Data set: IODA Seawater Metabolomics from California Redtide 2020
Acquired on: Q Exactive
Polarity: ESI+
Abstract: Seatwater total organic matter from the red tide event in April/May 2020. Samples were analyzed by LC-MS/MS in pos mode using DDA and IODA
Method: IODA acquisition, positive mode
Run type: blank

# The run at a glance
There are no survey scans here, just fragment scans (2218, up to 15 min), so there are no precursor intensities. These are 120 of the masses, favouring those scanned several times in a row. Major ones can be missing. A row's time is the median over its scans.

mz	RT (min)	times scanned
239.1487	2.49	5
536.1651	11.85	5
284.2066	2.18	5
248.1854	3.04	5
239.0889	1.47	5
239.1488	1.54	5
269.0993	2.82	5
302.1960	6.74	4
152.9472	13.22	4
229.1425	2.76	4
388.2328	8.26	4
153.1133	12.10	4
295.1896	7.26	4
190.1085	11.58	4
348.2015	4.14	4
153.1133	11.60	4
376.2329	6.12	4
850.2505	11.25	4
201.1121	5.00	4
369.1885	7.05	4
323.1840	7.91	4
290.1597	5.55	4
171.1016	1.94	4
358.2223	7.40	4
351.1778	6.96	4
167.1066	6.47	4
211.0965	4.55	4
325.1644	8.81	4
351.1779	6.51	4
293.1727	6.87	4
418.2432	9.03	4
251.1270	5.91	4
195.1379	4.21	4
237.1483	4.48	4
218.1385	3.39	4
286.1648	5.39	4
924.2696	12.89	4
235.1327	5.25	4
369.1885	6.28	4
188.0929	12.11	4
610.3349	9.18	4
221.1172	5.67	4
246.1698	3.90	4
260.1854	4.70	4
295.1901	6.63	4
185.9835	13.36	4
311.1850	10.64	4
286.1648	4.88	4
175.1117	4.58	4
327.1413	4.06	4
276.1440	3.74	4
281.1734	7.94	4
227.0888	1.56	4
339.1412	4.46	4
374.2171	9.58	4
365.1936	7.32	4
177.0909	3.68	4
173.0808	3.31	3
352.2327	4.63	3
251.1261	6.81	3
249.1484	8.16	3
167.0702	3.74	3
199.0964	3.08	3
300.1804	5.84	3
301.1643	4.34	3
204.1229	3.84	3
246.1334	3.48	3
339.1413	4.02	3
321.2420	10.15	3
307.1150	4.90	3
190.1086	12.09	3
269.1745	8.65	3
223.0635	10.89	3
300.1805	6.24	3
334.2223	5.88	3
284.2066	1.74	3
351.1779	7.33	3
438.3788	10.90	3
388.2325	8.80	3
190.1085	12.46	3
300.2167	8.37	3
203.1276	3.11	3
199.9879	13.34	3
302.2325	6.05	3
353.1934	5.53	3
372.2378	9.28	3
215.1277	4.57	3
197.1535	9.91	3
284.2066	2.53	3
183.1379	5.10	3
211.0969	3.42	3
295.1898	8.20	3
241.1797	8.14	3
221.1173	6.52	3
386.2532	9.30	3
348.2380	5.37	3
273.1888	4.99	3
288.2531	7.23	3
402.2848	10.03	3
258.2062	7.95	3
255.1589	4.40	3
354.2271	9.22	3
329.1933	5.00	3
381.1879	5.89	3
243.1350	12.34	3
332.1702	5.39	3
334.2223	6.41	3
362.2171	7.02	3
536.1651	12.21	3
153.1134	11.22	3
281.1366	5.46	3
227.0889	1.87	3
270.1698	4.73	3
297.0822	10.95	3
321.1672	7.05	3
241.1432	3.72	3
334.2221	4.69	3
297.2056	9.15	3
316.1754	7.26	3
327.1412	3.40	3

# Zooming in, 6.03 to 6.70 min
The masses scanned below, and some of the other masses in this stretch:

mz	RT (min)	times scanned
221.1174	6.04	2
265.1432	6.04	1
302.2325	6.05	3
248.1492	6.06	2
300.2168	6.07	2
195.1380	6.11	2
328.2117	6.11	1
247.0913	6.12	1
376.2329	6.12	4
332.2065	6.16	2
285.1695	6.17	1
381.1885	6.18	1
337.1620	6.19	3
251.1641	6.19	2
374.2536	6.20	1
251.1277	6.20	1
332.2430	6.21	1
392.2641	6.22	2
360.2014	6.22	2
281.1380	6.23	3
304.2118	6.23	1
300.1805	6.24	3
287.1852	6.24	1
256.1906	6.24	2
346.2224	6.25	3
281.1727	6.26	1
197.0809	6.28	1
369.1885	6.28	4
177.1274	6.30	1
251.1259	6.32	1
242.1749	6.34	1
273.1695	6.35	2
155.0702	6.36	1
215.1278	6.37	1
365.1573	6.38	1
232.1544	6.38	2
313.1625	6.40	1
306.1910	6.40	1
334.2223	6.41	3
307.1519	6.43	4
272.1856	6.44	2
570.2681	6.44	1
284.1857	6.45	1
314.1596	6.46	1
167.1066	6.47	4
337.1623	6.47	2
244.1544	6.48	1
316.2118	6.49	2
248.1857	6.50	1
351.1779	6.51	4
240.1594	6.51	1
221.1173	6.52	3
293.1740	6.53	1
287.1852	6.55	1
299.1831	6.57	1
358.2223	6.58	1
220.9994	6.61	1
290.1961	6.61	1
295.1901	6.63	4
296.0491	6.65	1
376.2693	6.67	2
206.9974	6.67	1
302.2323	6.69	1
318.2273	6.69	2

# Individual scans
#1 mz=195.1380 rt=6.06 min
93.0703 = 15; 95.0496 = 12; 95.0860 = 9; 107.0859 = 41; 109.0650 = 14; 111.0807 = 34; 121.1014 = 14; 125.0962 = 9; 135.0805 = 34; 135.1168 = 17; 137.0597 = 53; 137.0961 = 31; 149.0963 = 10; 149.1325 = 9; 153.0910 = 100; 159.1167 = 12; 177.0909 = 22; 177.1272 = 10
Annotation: Ion formula C12H19O2+; adduct and structure open.
Peak assignments: m/z 177.1272 C12H17O+ loss of H2O; m/z 159.1167 C12H15+ loss of 2 H2O; m/z 153.0910 C9H13O2+ loss of C3H6; m/z 149.1325 C11H17+ loss of CH2O2; m/z 149.0963 C10H13O+ loss of C2H6O; m/z 137.0597 C8H9O2+ loss of C4H10; m/z 135.1168 C10H15+ loss of C2H4O2; m/z 135.0805 C9H11O+ loss of C3H8O; m/z 125.0962 C8H13O+ loss of C4H6O; m/z 111.0807 C7H11O+ loss of C5H8O; m/z 109.0650 C7H9O+ loss of C5H10O; m/z 107.0859 C8H11+ loss of C4H8O2; m/z 95.0860 C7H11+ loss of C5H8O2; m/z 95.0496 C6H7O+ loss of C6H12O; m/z 93.0703 C7H9+ loss of C5H10O2

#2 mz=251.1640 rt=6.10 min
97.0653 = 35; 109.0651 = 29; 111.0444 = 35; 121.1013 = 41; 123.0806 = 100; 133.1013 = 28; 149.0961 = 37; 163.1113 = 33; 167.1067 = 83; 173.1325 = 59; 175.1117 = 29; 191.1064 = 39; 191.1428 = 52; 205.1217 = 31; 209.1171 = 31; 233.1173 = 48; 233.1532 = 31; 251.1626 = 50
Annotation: Ion formula C15H23O3+; adduct and structure open.
Peak assignments: m/z 251.1626 C15H23O3+ (precursor); m/z 233.1532 C15H21O2+ loss of H2O; m/z 209.1171 C12H17O3+ loss of C3H6; m/z 191.1428 C13H19O+ loss of C2H4O2; m/z 191.1064 C12H15O2+ loss of C3H8O; m/z 175.1117 C12H15O+ loss of C3H8O2; m/z 173.1325 C13H17+ loss of C2H6O3; m/z 167.1067 C10H15O2+ loss of C5H8O; m/z 163.1113 C11H15O+ loss of C4H8O2; m/z 149.0961 C10H13O+ loss of C5H10O2; m/z 133.1013 C10H13+ loss of C5H10O3; m/z 111.0444 C6H7O2+ loss of C9H16O; m/z 109.0651 C7H9O+ loss of C8H14O2; m/z 97.0653 C6H9O+ loss of C9H14O2

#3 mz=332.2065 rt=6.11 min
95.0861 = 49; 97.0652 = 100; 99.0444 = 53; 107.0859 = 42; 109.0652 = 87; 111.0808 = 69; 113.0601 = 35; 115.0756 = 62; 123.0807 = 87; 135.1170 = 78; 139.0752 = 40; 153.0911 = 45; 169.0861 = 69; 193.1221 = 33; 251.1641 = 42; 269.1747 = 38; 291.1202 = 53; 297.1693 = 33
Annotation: Likely formula C16H26O6 ([M+NH4]+, ion C16H30NO6+).
Peak assignments: m/z 297.1693 C16H25O5+ loss of H2O + NH3; m/z 269.1747 C15H25O4+ loss of CH5NO2; m/z 251.1641 C15H23O3+; m/z 169.0861 C9H13O3+ loss of C7H17NO3; m/z 153.0911 C9H13O2+ loss of C7H17NO4; m/z 135.1170 C10H15+ loss of C6H15NO6; m/z 115.0756 C6H11O2+; m/z 113.0601 C6H9O2+; m/z 111.0808 C7H11O+; m/z 109.0652 C7H9O+; m/z 107.0859 C8H11+; m/z 99.0444 C5H7O2+; m/z 97.0652 C6H9O+; m/z 95.0861 C7H11+

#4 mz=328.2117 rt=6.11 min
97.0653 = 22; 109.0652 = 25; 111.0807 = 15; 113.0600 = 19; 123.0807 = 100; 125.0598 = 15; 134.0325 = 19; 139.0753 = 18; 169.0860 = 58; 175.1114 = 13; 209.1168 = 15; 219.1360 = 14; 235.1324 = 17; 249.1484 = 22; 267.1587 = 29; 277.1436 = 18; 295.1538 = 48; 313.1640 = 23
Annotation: Ion formula C17H30NO5+; adduct and structure open.
Peak assignments: m/z 267.1587 C15H23O4+ loss of C2H7NO; m/z 249.1484 C15H21O3+; m/z 235.1324 C14H19O3+; m/z 175.1114 C12H15O+; m/z 169.0860 C9H13O3+ loss of C8H17NO2; m/z 125.0598 C7H9O2+; m/z 113.0600 C6H9O2+; m/z 111.0807 C7H11O+; m/z 109.0652 C7H9O+; m/z 97.0653 C6H9O+
Candidates for C17H26O5 [M+NH4]+, with the chance of each: Botrydial, CC(=O)OC1CC(C)C(C=O)C2(O)C1C(C)(C)CC2(C)C=O: 0.12; none of these: 0.88

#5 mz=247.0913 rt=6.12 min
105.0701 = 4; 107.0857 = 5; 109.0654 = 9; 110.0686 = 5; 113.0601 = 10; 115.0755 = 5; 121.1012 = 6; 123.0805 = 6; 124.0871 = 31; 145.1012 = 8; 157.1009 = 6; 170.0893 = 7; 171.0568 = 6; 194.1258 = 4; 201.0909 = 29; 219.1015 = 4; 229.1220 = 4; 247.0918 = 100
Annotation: Fragments with one fitting formula: 157.1009 C12H13+, 145.1012 C11H13+, 124.0871 C6H10N3+, 115.0755 C6H11O2+, 113.0601 C6H9O2+, 109.0654 C7H9O+, 107.0857 C8H11+, 105.0701 C8H9+.

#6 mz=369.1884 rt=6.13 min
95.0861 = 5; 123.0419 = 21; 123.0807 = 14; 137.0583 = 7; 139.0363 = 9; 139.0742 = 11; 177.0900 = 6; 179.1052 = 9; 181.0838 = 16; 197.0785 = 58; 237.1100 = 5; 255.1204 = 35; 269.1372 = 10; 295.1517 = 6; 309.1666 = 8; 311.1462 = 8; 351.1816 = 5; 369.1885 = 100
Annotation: Likely formula C17H30O7 ([M+Na]+, ion C17H30NaO7+).
Peak assignments: m/z 369.1885 C17H30NaO7+ (precursor); m/z 311.1462 C14H24NaO6+ loss of C3H6O; m/z 309.1666 C15H26NaO5+ loss of C2H4O2; m/z 295.1517 C14H24NaO5+ loss of C3H6O2; m/z 269.1372 C12H22NaO5+ loss of C5H8O2; m/z 255.1204 C11H20NaO5+ loss of C6H10O2; m/z 237.1100 C11H18NaO4+ loss of C6H12O3; m/z 197.0785 C8H14NaO4+ loss of C9H16O3; m/z 181.0838 C8H14NaO3+ loss of C9H16O4; m/z 179.1052 C9H16NaO2+ loss of C8H14O5; m/z 177.0900 C9H14NaO2+ loss of C8H16O5; m/z 139.0363 C5H8NaO3+; m/z 137.0583 C6H10NaO2+; m/z 123.0419 C5H8NaO2+; m/z 95.0861 C7H11+

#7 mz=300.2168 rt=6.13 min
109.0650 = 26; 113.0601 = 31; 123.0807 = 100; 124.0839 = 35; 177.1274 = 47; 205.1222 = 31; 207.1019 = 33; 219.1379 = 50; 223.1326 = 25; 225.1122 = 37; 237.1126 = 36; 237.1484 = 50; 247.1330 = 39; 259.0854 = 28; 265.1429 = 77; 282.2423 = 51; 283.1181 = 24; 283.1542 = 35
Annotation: Ion formula probably C16H30NO4+. This scan alone may not settle the call.
Peak assignments: m/z 237.1484 C14H21O3+; m/z 223.1326 C13H19O3+; m/z 219.1379 C14H19O2+; m/z 205.1222 C13H17O2+; m/z 113.0601 C6H9O2+ loss of C10H21NO2; m/z 109.0650 C7H9O+ loss of C9H21NO3

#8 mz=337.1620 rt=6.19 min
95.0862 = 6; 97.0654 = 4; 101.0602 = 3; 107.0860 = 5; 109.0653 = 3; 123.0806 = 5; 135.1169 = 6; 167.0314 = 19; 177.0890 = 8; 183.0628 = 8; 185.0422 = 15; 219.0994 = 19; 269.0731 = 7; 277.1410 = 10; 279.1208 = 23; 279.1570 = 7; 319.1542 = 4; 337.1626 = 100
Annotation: Likely formula C16H26O6 ([M+Na]+, ion C16H26NaO6+).
Peak assignments: m/z 337.1626 C16H26NaO6+ (precursor); m/z 279.1570 C14H24NaO4+ loss of C2H2O2; m/z 279.1208 C13H20NaO5+ loss of C3H6O; m/z 277.1410 C14H22NaO4+ loss of C2H4O2; m/z 219.0994 C11H16NaO3+ loss of C5H10O3; m/z 185.0422 C6H10NaO5+ loss of C10H16O; m/z 183.0628 C7H12NaO4+ loss of C9H14O2; m/z 177.0890 C9H14NaO2+ loss of C7H12O4; m/z 167.0314 C6H8NaO4+ loss of C10H18O2; m/z 135.1169 C10H15+; m/z 109.0653 C7H9O+; m/z 107.0860 C8H11+; m/z 101.0602 C5H9O2+; m/z 97.0654 C6H9O+; m/z 95.0862 C7H11+

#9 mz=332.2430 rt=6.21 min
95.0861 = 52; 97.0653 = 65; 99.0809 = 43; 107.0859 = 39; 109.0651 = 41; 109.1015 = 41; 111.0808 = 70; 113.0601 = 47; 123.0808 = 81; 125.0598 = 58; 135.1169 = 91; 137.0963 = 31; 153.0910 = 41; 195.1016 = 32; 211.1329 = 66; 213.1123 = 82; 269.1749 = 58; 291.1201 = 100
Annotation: Ion formula probably C17H34NO5+.
Peak assignments: m/z 269.1749 C15H25O4+; m/z 153.0910 C9H13O2+; m/z 135.1169 C10H15+; m/z 125.0598 C7H9O2+; m/z 113.0601 C6H9O2+; m/z 111.0808 C7H11O+; m/z 109.1015 C8H13+; m/z 109.0651 C7H9O+; m/z 107.0859 C8H11+; m/z 99.0809 C6H11O+; m/z 97.0653 C6H9O+; m/z 95.0861 C7H11+

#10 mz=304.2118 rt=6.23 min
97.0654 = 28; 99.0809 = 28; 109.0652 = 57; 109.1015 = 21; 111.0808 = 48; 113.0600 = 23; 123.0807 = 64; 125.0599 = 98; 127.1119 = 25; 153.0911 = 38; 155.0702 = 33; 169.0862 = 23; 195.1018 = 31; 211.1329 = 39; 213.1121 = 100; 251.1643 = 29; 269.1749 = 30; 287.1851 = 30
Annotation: Likely formula C15H26O5 ([M+NH4]+, ion C15H30NO5+).
Peak assignments: m/z 287.1851 C15H27O5+ loss of NH3; m/z 269.1749 C15H25O4+ loss of H2O + NH3; m/z 251.1643 C15H23O3+ loss of 2 H2O + NH3; m/z 211.1329 C12H19O3+; m/z 155.0702 C8H11O3+; m/z 153.0911 C9H13O2+; m/z 127.1119 C8H15O+ loss of C7H15NO4; m/z 125.0599 C7H9O2+; m/z 113.0600 C6H9O2+ loss of C9H21NO3; m/z 111.0808 C7H11O+ loss of C8H19NO4; m/z 109.1015 C8H13+ loss of C7H17NO5; m/z 109.0652 C7H9O+; m/z 99.0809 C6H11O+; m/z 97.0654 C6H9O+

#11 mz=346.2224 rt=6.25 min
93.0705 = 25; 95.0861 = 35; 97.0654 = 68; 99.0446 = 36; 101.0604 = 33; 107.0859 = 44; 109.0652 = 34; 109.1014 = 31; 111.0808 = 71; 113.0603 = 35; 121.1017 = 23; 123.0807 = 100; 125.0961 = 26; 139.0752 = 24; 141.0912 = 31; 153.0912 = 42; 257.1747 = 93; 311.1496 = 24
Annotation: Ion formula probably C17H32NO6+.
Peak assignments: m/z 257.1747 C14H25O4+ loss of C3H7NO2; m/z 153.0912 C9H13O2+ loss of C8H19NO4; m/z 141.0912 C8H13O2+; m/z 125.0961 C8H13O+; m/z 113.0603 C6H9O2+; m/z 111.0808 C7H11O+; m/z 109.1014 C8H13+; m/z 109.0652 C7H9O+; m/z 107.0859 C8H11+; m/z 101.0604 C5H9O2+; m/z 99.0446 C5H7O2+; m/z 97.0654 C6H9O+; m/z 95.0861 C7H11+; m/z 93.0705 C7H9+

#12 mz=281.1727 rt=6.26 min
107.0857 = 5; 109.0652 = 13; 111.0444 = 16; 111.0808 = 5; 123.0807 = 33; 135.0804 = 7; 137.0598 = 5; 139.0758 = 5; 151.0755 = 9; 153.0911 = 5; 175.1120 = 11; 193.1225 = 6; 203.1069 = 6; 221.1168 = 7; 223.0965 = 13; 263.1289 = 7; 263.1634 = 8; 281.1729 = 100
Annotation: Ion formula probably C14H26NaO4+. Another ion of the same compound would help confirm this.
Peak assignments: m/z 281.1729 C14H26NaO4+ (precursor); m/z 263.1634 C14H24NaO3+ loss of H2O; m/z 193.1225 C12H17O2+; m/z 175.1120 C12H15O+; m/z 153.0911 C9H13O2+; m/z 151.0755 C9H11O2+; m/z 137.0598 C8H9O2+; m/z 135.0804 C9H11O+; m/z 111.0808 C7H11O+ loss of C7H15NaO3; m/z 111.0444 C6H7O2+; m/z 109.0652 C7H9O+; m/z 107.0857 C8H11+

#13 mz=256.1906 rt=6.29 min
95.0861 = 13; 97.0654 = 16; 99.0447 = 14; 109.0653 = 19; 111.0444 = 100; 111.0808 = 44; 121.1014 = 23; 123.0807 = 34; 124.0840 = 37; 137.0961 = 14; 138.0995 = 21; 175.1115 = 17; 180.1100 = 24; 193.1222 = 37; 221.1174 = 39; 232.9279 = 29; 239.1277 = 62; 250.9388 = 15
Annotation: Likely formula C14H22O3 ([M+NH4]+, ion C14H26NO3+).
Peak assignments: m/z 193.1222 C12H17O2+; m/z 175.1115 C12H15O+; m/z 111.0808 C7H11O+ loss of C7H15NO2; m/z 111.0444 C6H7O2+ loss of C8H19NO; m/z 109.0653 C7H9O+ loss of C7H17NO2; m/z 99.0447 C5H7O2+ loss of C9H19NO; m/z 97.0654 C6H9O+ loss of C8H17NO2; m/z 95.0861 C7H11+ loss of C7H15NO3

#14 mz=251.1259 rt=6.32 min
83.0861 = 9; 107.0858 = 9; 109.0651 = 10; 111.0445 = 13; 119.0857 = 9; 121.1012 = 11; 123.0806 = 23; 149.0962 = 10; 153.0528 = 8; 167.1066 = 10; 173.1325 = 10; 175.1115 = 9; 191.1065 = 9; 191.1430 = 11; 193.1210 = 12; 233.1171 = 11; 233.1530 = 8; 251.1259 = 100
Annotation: Tentative formulas, best first: C12H20NaO4+, score 0.09. Precursor loses H2O to 233.1171, C2H4O2 to 191.1065. Fragments with one fitting formula: 173.1325 C13H17+, 111.0445 C6H7O2+, 109.0651 C7H9O+, 107.0858 C8H11+, 83.0861 C6H11+.

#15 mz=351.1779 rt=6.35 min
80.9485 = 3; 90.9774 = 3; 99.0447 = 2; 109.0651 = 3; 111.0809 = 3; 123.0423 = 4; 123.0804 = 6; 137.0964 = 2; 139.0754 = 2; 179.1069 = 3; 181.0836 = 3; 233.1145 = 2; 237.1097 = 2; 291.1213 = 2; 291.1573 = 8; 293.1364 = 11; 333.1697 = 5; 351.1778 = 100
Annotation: Ion formula probably C17H28NaO6+.
Peak assignments: m/z 351.1778 C17H28NaO6+ (precursor); m/z 293.1364 C14H22NaO5+ loss of C3H6O; m/z 291.1573 C15H24NaO4+ loss of C2H4O2; m/z 291.1213 C14H20NaO5+ loss of C3H8O; m/z 237.1097 C11H18NaO4+ loss of C6H10O2; m/z 233.1145 C12H18NaO3+ loss of C5H10O3; m/z 181.0836 C8H14NaO3+ loss of C9H14O3; m/z 179.1069 C11H15O2+ loss of C6H13NaO4; m/z 123.0423 C5H8NaO2+; m/z 111.0809 C7H11O+; m/z 109.0651 C7H9O+; m/z 99.0447 C5H7O2+

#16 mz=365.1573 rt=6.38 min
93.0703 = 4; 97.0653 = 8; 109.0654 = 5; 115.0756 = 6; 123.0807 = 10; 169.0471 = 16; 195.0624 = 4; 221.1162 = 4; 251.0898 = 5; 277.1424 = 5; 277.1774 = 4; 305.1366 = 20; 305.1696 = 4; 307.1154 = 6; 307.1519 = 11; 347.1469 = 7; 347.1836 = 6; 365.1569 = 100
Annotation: Likely formula C17H26O7 ([M+Na]+, ion C17H26NaO7+).
Peak assignments: m/z 365.1569 C17H26NaO7+ (precursor); m/z 347.1469 C17H24NaO6+ loss of H2O; m/z 307.1519 C15H24NaO5+ loss of C2H2O2; m/z 307.1154 C14H20NaO6+ loss of C3H6O; m/z 305.1366 C15H22NaO5+ loss of C2H4O2; m/z 277.1774 C15H26NaO3+ loss of C2O4; m/z 277.1424 C14H22NaO4+ loss of C3H4O3; m/z 251.0898 C11H16NaO5+ loss of C6H10O2; m/z 221.1162 C11H18NaO3+ loss of C6H8O4; m/z 195.0624 C8H12NaO4+ loss of C9H14O3; m/z 169.0471 C6H10NaO4+ loss of C11H16O3; m/z 115.0756 C6H11O2+; m/z 109.0654 C7H9O+; m/z 97.0653 C6H9O+; m/z 93.0703 C7H9+

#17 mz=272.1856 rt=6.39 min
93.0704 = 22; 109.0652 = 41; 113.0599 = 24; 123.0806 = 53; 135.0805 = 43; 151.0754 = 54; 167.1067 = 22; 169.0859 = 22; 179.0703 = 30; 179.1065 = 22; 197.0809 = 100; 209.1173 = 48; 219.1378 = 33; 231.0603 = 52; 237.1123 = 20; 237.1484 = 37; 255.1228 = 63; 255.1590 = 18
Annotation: Likely formula C14H22O4 ([M+NH4]+, ion C14H26NO4+).
Peak assignments: m/z 255.1590 C14H23O4+ loss of NH3; m/z 237.1484 C14H21O3+ loss of H2O + NH3; m/z 219.1378 C14H19O2+ loss of 2 H2O + NH3; m/z 209.1173 C12H17O3+; m/z 179.1065 C11H15O2+; m/z 169.0859 C9H13O3+ loss of C5H13NO; m/z 167.1067 C10H15O2+ loss of C4H11NO2; m/z 135.0805 C9H11O+; m/z 113.0599 C6H9O2+ loss of C8H17NO2; m/z 109.0652 C7H9O+ loss of C7H17NO3; m/z 93.0704 C7H9+ loss of C7H17NO4

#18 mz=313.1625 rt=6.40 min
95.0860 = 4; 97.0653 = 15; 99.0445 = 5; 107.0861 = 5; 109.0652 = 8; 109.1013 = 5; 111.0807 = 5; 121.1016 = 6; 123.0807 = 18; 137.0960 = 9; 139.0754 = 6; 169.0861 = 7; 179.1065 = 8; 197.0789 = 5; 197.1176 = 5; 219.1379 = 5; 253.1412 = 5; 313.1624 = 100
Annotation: Ion formula probably C14H26NaO6+. This spectrum alone may not be enough to confirm it.
Peak assignments: m/z 313.1624 C14H26NaO6+ (precursor); m/z 253.1412 C12H22NaO4+ loss of C2H4O2; m/z 219.1379 C14H19O2+; m/z 197.1176 C11H17O3+; m/z 197.0789 C8H14NaO4+ loss of C6H12O2; m/z 179.1065 C11H15O2+; m/z 169.0861 C9H13O3+; m/z 111.0807 C7H11O+; m/z 109.1013 C8H13+; m/z 109.0652 C7H9O+; m/z 107.0861 C8H11+; m/z 99.0445 C5H7O2+; m/z 97.0653 C6H9O+; m/z 95.0860 C7H11+

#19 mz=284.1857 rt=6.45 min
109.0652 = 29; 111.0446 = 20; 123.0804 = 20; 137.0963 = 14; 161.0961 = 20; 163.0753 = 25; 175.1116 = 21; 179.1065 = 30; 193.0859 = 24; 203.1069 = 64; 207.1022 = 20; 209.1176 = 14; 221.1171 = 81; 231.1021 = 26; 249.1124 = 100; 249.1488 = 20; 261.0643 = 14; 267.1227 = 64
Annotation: Likely formula C15H22O4 ([M+NH4]+, ion C15H26NO4+).
Peak assignments: m/z 249.1488 C15H21O3+ loss of H2O + NH3; m/z 221.1171 C13H17O3+; m/z 209.1176 C12H17O3+ loss of C3H9NO; m/z 207.1022 C12H15O3+; m/z 203.1069 C13H15O2+; m/z 179.1065 C11H15O2+ loss of C4H11NO2; m/z 175.1116 C12H15O+; m/z 111.0446 C6H7O2+ loss of C9H19NO2; m/z 109.0652 C7H9O+ loss of C8H17NO3

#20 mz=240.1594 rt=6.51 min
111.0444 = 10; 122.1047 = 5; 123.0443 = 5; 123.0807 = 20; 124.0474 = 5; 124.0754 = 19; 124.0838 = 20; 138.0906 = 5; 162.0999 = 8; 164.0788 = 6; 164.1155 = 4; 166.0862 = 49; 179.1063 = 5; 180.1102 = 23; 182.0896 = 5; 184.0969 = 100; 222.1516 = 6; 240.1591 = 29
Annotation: Likely formula C13H21NO3 ([M+H]+, ion C13H22NO3+).
Peak assignments: m/z 240.1591 C13H22NO3+ (precursor); m/z 184.0969 C9H14NO3+ loss of C4H8; m/z 179.1063 C11H15O2+ loss of C2H7NO; m/z 166.0862 C9H12NO2+ loss of C4H10O; m/z 124.0754 C7H10NO+ loss of C6H12O2; m/z 123.0443 C7H7O2+ loss of C6H15NO; m/z 111.0444 C6H7O2+ loss of C7H15NO

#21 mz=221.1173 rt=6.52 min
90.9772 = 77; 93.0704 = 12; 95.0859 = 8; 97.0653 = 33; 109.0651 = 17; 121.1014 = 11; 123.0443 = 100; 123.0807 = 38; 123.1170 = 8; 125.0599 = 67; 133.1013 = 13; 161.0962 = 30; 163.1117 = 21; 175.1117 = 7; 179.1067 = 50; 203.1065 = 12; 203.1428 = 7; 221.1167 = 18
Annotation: Likely formula C13H16O3 ([M+H]+, ion C13H17O3+).
Peak assignments: m/z 221.1167 C13H17O3+ (precursor); m/z 203.1065 C13H15O2+ loss of H2O; m/z 179.1067 C11H15O2+ loss of C2H2O; m/z 175.1117 C12H15O+ loss of CH2O2; m/z 163.1117 C11H15O+ loss of C2H2O2; m/z 161.0962 C11H13O+ loss of C2H4O2; m/z 133.1013 C10H13+ loss of C3H4O3; m/z 125.0599 C7H9O2+ loss of C6H8O; m/z 123.1170 C9H15+ loss of C4H2O3; m/z 123.0443 C7H7O2+ loss of C6H10O; m/z 109.0651 C7H9O+ loss of C6H8O2; m/z 97.0653 C6H9O+ loss of C7H8O2; m/z 95.0859 C7H11+ loss of C6H6O3; m/z 93.0704 C7H9+ loss of C6H8O3
Candidates for C13H16O3 [M+H]+, with the chance of each: 2-(2,5-dimethylfuran-3-carbonyl)cyclohexan-1-one, Cc1cc(C(=O)C2CCCCC2=O)c(C)o1: 0.17; none of these: 0.83

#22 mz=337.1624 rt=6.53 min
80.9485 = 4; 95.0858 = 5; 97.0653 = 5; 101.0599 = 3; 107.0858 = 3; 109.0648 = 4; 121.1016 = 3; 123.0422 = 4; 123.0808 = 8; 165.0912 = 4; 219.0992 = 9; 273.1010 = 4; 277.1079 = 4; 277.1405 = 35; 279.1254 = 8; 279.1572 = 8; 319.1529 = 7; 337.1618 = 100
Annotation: Likely formula C16H26O6 ([M+Na]+, ion C16H26NaO6+).
Peak assignments: m/z 337.1618 C16H26NaO6+ (precursor); m/z 319.1529 C16H24NaO5+ loss of H2O; m/z 279.1572 C14H24NaO4+ loss of C2H2O2; m/z 277.1405 C14H22NaO4+ loss of C2H4O2; m/z 219.0992 C11H16NaO3+ loss of C5H10O3; m/z 165.0912 C10H13O2+ loss of C6H13NaO4; m/z 123.0422 C5H8NaO2+; m/z 109.0648 C7H9O+; m/z 107.0858 C8H11+; m/z 101.0599 C5H9O2+; m/z 97.0653 C6H9O+; m/z 95.0858 C7H11+

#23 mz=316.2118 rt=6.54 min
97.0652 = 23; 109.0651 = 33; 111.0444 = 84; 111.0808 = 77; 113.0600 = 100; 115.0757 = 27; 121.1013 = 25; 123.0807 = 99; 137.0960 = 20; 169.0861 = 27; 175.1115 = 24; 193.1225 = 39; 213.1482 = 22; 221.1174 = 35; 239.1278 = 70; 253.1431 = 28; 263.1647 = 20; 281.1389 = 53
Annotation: Likely formula C16H26O5 ([M+NH4]+, ion C16H30NO5+).
Peak assignments: m/z 263.1647 C16H23O3+ loss of 2 H2O + NH3; m/z 253.1431 C14H21O4+; m/z 239.1278 C13H19O4+; m/z 221.1174 C13H17O3+; m/z 213.1482 C12H21O3+ loss of C4H9NO2; m/z 169.0861 C9H13O3+ loss of C7H17NO2; m/z 115.0757 C6H11O2+; m/z 113.0600 C6H9O2+; m/z 111.0808 C7H11O+; m/z 111.0444 C6H7O2+; m/z 109.0651 C7H9O+; m/z 97.0652 C6H9O+

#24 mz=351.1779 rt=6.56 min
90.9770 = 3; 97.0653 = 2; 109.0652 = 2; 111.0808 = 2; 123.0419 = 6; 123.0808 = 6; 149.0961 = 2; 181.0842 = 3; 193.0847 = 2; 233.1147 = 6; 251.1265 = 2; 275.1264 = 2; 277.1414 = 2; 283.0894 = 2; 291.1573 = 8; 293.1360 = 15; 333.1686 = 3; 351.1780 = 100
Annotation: Ion formula probably C17H28NaO6+.
Peak assignments: m/z 351.1780 C17H28NaO6+ (precursor); m/z 333.1686 C17H26NaO5+ loss of H2O; m/z 293.1360 C14H22NaO5+ loss of C3H6O; m/z 291.1573 C15H24NaO4+ loss of C2H4O2; m/z 277.1414 C14H22NaO4+ loss of C3H6O2; m/z 275.1264 C14H20NaO4+ loss of C3H8O2; m/z 251.1265 C12H20NaO4+ loss of C5H8O2; m/z 233.1147 C12H18NaO3+ loss of C5H10O3; m/z 193.0847 C9H14NaO3+ loss of C8H14O3; m/z 181.0842 C8H14NaO3+ loss of C9H14O3; m/z 149.0961 C10H13O+; m/z 123.0419 C5H8NaO2+; m/z 111.0808 C7H11O+; m/z 109.0652 C7H9O+; m/z 97.0653 C6H9O+

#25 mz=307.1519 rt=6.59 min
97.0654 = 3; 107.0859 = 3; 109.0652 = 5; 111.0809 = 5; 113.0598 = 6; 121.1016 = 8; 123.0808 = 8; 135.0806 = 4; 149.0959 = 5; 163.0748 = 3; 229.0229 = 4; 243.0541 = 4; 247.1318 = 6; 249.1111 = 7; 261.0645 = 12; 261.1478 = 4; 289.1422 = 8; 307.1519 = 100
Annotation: Likely formula C15H24O5 ([M+Na]+, ion C15H24NaO5+).
Peak assignments: m/z 307.1519 C15H24NaO5+ (precursor); m/z 289.1422 C15H22NaO4+ loss of H2O; m/z 261.1478 C14H22NaO3+ loss of CH2O2; m/z 249.1111 C12H18NaO4+ loss of C3H6O; m/z 247.1318 C13H20NaO3+ loss of C2H4O2; m/z 149.0959 C10H13O+ loss of C5H11NaO4; m/z 135.0806 C9H11O+ loss of C6H13NaO4; m/z 113.0598 C6H9O2+ loss of C9H15NaO3; m/z 111.0809 C7H11O+ loss of C8H13NaO4; m/z 109.0652 C7H9O+ loss of C8H15NaO4; m/z 107.0859 C8H11+; m/z 97.0654 C6H9O+

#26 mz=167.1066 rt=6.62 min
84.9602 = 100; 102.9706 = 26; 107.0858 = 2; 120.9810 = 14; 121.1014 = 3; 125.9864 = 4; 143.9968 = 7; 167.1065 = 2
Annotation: Ion formula probably C10H15O2+. Some main peaks are unassigned, so the spectrum may be mixed.

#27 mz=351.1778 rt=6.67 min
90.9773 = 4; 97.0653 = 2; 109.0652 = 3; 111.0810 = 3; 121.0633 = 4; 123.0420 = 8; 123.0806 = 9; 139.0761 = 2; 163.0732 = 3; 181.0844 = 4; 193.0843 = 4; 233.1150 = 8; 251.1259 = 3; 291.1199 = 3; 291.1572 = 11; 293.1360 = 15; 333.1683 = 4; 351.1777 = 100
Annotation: Ion formula probably C17H28NaO6+.
Peak assignments: m/z 351.1777 C17H28NaO6+ (precursor); m/z 333.1683 C17H26NaO5+ loss of H2O; m/z 293.1360 C14H22NaO5+ loss of C3H6O; m/z 291.1572 C15H24NaO4+ loss of C2H4O2; m/z 291.1199 C14H20NaO5+ loss of C3H8O; m/z 251.1259 C12H20NaO4+ loss of C5H8O2; m/z 233.1150 C12H18NaO3+ loss of C5H10O3; m/z 193.0843 C9H14NaO3+ loss of C8H14O3; m/z 181.0844 C8H14NaO3+ loss of C9H14O3; m/z 163.0732 C8H12NaO2+ loss of C9H16O4; m/z 123.0420 C5H8NaO2+; m/z 121.0633 C6H10NaO+; m/z 111.0810 C7H11O+; m/z 109.0652 C7H9O+; m/z 97.0653 C6H9O+

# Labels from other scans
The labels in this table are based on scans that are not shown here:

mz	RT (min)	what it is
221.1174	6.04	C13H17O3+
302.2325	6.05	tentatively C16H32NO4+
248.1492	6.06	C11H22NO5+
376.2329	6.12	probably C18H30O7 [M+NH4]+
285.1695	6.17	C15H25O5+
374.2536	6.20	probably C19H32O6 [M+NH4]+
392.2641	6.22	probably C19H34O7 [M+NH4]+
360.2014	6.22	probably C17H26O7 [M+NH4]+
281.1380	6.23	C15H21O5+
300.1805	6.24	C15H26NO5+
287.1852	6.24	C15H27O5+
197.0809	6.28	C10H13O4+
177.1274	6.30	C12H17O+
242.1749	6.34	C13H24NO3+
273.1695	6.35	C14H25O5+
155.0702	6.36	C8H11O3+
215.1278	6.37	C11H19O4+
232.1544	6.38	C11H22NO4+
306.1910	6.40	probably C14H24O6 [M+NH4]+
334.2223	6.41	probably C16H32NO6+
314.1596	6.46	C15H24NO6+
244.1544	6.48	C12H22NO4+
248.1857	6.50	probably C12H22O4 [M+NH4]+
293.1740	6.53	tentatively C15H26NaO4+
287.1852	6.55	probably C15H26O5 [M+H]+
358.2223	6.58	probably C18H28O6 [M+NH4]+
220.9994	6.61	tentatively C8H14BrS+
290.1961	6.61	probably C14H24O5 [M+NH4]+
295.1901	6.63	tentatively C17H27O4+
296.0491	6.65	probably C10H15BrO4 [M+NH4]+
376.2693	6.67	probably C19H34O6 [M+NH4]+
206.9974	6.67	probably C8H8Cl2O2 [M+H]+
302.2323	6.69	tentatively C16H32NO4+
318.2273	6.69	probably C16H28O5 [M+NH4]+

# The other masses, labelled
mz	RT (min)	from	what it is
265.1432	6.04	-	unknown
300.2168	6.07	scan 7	tentatively C16H30NO4+
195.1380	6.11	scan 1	C12H19O2+
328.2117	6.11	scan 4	C17H30NO5+
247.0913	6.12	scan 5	unknown
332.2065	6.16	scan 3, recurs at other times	probably C16H26O6 [M+NH4]+ (perhaps background, or a peak's tail)
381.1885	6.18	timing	probably [M+Na]+ of the molecule that gives 376.2329 (C18H30O7)
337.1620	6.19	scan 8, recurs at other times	probably C16H26O6 [M+Na]+ (perhaps background, or a peak's tail)
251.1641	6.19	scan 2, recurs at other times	C15H23O3+ (perhaps background, or a peak's tail)
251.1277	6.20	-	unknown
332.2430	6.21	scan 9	tentatively C17H34NO5+
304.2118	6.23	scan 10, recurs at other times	probably C15H26O5 [M+NH4]+ (perhaps background, or a peak's tail)
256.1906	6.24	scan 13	probably C14H22O3 [M+NH4]+
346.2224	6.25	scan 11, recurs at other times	tentatively C17H32NO6+ (perhaps background, or a peak's tail)
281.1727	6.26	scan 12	tentatively C14H26NaO4+
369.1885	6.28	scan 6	probably C17H30O7 [M+Na]+
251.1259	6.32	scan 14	unknown
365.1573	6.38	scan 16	probably C17H26O7 [M+Na]+
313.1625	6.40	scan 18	tentatively C14H26NaO6+
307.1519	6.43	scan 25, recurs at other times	probably C15H24O5 [M+Na]+ (perhaps background, or a peak's tail)
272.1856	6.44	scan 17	probably C14H22O4 [M+NH4]+
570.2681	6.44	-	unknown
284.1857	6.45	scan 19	probably C15H22O4 [M+NH4]+
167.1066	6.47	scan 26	tentatively C10H15O2+ (the spectrum may be mixed)
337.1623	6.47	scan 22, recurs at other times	probably C16H26O6 [M+Na]+ (perhaps background, or a peak's tail)
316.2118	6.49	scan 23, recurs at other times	probably C16H26O5 [M+NH4]+ (perhaps background, or a peak's tail)
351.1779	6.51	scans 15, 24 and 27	tentatively C17H28NaO6+
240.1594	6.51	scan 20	probably C13H21NO3 [M+H]+
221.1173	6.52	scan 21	probably C13H16O3 [M+H]+
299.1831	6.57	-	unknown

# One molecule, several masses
- At 6.12 min, 2 masses probably come from one molecule, C18H30O7: 376.2329 [M+NH4]+ and 381.1885 [M+Na]+.